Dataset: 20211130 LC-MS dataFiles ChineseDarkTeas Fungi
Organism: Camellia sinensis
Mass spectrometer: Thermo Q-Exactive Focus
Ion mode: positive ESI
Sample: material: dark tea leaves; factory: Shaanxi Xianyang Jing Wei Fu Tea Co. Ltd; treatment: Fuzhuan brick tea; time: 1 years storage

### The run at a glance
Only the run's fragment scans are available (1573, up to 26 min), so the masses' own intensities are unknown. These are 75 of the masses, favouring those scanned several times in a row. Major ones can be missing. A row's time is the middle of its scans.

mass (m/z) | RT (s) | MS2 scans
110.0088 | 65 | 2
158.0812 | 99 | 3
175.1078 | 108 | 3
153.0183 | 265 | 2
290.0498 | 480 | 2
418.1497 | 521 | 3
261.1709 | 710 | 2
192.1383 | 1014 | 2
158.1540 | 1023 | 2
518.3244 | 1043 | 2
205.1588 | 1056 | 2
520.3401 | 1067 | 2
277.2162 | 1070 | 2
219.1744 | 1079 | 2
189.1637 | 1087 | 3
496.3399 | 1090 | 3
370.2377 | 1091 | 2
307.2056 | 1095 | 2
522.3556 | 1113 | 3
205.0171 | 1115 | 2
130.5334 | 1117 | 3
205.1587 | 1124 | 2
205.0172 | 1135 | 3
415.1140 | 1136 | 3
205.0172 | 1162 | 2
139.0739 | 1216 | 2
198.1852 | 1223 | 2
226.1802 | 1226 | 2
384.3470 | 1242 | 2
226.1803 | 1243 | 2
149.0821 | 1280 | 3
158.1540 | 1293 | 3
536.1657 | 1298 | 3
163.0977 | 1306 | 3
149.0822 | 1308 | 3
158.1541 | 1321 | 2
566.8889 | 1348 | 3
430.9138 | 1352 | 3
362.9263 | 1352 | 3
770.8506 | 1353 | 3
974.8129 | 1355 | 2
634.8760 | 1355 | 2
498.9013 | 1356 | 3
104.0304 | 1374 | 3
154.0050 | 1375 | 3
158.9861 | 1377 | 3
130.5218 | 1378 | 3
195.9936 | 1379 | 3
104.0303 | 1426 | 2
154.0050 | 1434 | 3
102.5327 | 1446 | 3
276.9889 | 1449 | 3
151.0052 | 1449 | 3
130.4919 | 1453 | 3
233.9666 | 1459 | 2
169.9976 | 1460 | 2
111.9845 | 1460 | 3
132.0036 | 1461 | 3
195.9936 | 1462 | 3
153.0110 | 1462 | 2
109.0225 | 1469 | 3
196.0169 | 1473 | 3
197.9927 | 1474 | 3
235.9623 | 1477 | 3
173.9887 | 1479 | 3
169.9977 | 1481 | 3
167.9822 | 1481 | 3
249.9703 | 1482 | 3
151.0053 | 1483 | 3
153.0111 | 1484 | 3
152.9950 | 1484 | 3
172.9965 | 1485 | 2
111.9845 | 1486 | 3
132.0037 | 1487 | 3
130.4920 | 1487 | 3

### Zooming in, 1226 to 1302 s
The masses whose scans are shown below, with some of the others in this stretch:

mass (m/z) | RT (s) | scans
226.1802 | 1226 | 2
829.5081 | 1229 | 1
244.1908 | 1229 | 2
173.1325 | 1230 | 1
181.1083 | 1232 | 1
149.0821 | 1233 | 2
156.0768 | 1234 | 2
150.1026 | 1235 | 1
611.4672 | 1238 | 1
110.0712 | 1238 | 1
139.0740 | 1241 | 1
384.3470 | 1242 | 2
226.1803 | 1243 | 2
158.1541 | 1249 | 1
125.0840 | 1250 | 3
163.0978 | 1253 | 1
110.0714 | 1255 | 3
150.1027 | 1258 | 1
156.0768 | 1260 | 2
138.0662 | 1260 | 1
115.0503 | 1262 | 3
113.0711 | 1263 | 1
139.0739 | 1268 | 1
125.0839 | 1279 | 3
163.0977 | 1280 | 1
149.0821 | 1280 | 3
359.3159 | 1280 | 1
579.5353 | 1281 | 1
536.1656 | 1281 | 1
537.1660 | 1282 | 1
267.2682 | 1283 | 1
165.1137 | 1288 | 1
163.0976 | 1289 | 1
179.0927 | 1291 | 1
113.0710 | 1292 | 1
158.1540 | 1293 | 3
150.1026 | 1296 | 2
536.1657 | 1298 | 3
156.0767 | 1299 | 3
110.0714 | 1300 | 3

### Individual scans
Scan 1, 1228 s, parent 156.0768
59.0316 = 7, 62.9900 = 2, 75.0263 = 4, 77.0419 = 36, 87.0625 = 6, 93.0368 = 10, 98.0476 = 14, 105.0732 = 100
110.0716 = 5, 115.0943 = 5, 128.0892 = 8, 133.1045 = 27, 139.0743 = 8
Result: Tentative composition C6H10N3O2+. This scan alone may not settle the call. Some main peaks are unassigned, so the spectrum may be mixed.

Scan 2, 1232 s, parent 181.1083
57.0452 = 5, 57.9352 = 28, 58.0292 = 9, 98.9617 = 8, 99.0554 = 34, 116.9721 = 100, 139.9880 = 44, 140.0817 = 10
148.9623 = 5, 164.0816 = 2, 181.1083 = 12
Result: Ion formula C8H13N4O+; adduct and structure open. This ion alone may not settle the call. Some main peaks are unassigned, so the spectrum may be mixed.

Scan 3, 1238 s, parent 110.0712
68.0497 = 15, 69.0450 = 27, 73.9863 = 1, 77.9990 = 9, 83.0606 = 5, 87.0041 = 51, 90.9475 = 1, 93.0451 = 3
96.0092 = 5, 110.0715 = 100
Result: Tentative composition C5H8N3+.

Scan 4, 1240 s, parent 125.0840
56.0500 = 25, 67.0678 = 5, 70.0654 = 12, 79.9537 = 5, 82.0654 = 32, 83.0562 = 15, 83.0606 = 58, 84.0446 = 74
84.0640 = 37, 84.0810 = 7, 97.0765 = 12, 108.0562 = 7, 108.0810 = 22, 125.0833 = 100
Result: Small ions: 108.0810 C7H10N+, 108.0562 C5H6N3+, 97.0765 C5H9N2+, 84.0810 C5H10N+, 84.0446 C4H6NO+, 83.0606 C4H7N2+, 82.0654 C5H8N+, 70.0654 C4H8N+, 56.0500 C3H6N+.

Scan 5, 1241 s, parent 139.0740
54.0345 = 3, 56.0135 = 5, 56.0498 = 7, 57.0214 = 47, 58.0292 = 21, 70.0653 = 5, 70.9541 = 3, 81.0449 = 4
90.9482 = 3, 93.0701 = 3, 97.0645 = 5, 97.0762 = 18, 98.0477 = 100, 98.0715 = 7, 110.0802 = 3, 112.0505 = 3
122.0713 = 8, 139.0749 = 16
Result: Small ions: 122.0713 C6H8N3+, 98.0715 C4H8N3+, 97.0762 C5H9N2+, 97.0645 C6H9O+.

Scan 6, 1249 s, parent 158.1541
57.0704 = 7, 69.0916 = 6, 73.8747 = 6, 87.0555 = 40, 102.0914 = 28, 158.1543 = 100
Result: Likely formula C9H19NO ([M+H]+, ion C9H20NO+).

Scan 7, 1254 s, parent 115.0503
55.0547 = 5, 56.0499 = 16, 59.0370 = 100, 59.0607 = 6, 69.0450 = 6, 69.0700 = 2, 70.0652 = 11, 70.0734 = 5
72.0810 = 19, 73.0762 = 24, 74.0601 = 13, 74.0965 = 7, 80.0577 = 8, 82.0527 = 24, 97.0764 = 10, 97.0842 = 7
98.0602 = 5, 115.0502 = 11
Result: Tentative composition C4H7N2O2+.
Peak formulas, by exact mass:
56.0499: C3H6N+ (loss of CHNO2)
59.0607: C2H7N2+ (loss of C2O2)
69.0450: C3H5N2+ (loss of CH2O2)
115.0502: precursor

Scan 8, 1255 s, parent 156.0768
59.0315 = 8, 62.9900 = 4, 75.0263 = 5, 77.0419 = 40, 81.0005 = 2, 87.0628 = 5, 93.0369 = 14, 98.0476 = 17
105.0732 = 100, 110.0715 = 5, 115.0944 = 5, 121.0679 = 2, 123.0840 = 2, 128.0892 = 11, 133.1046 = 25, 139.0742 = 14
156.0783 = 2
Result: Tentative composition C6H10N3O2+. This scan alone may not settle the call. Some main peaks are unassigned, so the spectrum may be mixed.

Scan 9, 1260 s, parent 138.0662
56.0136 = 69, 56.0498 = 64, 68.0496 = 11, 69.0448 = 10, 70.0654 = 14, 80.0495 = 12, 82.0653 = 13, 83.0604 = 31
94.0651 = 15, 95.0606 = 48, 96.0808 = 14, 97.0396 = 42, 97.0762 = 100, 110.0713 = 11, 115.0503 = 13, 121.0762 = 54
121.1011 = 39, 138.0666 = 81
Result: Ion formula C6H8N3O+; adduct and structure open.
Peak formulas, by exact mass:
56.0136: C2H2NO+ (loss of C4H6N2)
56.0498: C3H6N+ (loss of C3H2N2O)
68.0496: C4H6N+ (loss of C2H2N2O)
69.0448: C3H5N2+ (loss of C3H3NO)
70.0654: C4H8N+ (loss of C2N2O)
80.0495: C5H6N+ (loss of CH2N2O)
82.0653: C5H8N+ (loss of CN2O)
83.0604: C4H7N2+ (loss of C2HNO)
95.0606: C5H7N2+ (loss of HNCO)
97.0396: C4H5N2O+ (loss of C2H3N)
110.0713: C5H8N3+ (loss of CO)
138.0666: precursor

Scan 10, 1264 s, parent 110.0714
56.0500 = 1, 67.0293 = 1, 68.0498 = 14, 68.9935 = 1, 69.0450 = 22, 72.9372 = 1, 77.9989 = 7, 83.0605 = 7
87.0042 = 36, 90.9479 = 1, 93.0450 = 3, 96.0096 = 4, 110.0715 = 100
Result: Tentative composition C5H8N3+.
Peak formulas, by exact mass:
68.0498: C4H6N+ (loss of CH2N2)
69.0450: C3H5N2+ (loss of C2H3N)
83.0605: C4H7N2+ (loss of HCN)
93.0450: C5H5N2+ (loss of NH3)
110.0715: precursor

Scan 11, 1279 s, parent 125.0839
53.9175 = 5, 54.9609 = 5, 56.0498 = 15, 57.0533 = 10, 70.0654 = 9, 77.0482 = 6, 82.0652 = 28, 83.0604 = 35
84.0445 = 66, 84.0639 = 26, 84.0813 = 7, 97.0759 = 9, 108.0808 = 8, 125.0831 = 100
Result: Small ions: 108.0808 C7H10N+, 97.0759 C5H9N2+, 84.0813 C5H10N+, 84.0445 C4H6NO+, 83.0604 C4H7N2+, 82.0652 C5H8N+, 70.0654 C4H8N+, 56.0498 C3H6N+.

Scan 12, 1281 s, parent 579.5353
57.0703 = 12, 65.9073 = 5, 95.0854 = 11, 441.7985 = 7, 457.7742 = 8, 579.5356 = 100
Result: Tentative composition C37H71O4+.
Peak formulas, by exact mass:
57.0703: C4H9+
95.0854: C7H11+
579.5356: precursor

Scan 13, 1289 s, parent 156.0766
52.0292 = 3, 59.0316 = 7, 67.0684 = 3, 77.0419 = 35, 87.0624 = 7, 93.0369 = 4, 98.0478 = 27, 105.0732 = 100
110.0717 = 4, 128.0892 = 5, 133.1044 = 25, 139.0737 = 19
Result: Tentative composition C6H10N3O2+. This scan alone may not settle the call. Some main peaks are unassigned, so the spectrum may be mixed.

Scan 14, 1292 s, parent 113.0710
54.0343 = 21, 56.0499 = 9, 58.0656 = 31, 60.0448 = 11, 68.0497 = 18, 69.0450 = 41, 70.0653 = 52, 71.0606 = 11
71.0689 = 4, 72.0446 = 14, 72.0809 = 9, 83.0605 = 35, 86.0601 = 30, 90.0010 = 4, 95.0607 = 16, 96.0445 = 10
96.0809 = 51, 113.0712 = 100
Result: Likely formula C5H8N2O ([M+H]+, ion C5H9N2O+).
Peak formulas, by exact mass:
54.0343: C3H4N+ (loss of C2H5NO)
56.0499: C3H6N+ (loss of C2H3NO)
58.0656: C3H8N+ (loss of C2HNO)
60.0448: C2H6NO+ (loss of C3H3N)
68.0497: C4H6N+ (loss of CH3NO)
69.0450: C3H5N2+ (loss of C2H4O)
70.0653: C4H8N+ (loss of HNCO)
71.0606: C3H7N2+ (loss of C2H2O)
72.0446: C3H6NO+ (loss of C2H3N)
83.0605: C4H7N2+ (loss of CH2O)
86.0601: C4H8NO+ (loss of HCN)
95.0607: C5H7N2+ (loss of H2O)
96.0445: C5H6NO+ (loss of NH3)
113.0712: precursor

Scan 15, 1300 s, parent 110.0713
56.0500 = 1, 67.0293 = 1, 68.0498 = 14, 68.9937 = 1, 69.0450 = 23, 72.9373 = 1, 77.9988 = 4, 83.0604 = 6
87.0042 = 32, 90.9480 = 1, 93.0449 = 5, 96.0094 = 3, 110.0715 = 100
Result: Ion formula C5H8N3+; adduct and structure open.
Peak formulas, by exact mass:
68.0498: C4H6N+ (loss of CH2N2)
69.0450: C3H5N2+ (loss of C2H3N)
83.0604: C4H7N2+ (loss of HCN)
93.0449: C5H5N2+ (loss of NH3)
110.0715: precursor

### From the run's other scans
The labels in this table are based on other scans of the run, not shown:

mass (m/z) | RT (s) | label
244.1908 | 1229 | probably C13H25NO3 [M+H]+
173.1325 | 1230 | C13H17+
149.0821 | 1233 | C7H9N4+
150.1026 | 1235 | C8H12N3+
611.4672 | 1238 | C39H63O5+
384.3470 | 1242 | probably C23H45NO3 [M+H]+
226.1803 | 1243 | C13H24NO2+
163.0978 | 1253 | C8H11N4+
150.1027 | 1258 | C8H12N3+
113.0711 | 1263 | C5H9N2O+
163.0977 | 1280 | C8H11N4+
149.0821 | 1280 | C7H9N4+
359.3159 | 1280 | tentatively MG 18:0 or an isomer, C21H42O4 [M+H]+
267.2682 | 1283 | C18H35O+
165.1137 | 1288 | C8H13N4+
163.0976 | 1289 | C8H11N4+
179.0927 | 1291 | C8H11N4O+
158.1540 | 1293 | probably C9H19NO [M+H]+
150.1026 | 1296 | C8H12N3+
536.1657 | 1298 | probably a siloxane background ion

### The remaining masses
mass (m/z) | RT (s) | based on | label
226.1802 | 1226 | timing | probably [M+H-H2O]+ of the molecule that gives 244.1908 (C13H25NO3)
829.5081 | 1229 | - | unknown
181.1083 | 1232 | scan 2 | probably C8H13N4O+ (the spectrum may be mixed)
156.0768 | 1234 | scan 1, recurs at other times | tentatively C6H10N3O2+ (the spectrum may be mixed) (perhaps background, or a peak's tail)
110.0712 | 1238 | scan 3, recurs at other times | tentatively C5H8N3+ (perhaps background, or a peak's tail)
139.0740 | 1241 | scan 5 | unknown
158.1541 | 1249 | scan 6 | probably C9H19NO [M+H]+
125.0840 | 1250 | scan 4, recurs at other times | unknown (perhaps background, or a peak's tail)
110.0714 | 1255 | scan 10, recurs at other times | tentatively C5H8N3+ (perhaps background, or a peak's tail)
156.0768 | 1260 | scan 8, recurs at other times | tentatively C6H10N3O2+ (the spectrum may be mixed) (perhaps background, or a peak's tail)
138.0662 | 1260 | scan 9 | C6H8N3O+
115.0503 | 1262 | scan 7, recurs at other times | tentatively C4H7N2O2+ (perhaps background, or a peak's tail)
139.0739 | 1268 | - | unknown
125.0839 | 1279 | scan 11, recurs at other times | unknown (perhaps background, or a peak's tail)
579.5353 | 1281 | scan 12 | tentatively C37H71O4+
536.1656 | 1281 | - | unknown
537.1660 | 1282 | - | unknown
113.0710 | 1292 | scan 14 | probably C5H8N2O [M+H]+
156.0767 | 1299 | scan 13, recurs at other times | tentatively C6H10N3O2+ (the spectrum may be mixed) (perhaps background, or a peak's tail)
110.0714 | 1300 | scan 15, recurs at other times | C5H8N3+ (perhaps background, or a peak's tail)

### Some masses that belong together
- At 1229 s, 2 masses probably come from one molecule, C13H25NO3: 244.1908 [M+H]+ and 226.1802 [M+H-H2O]+.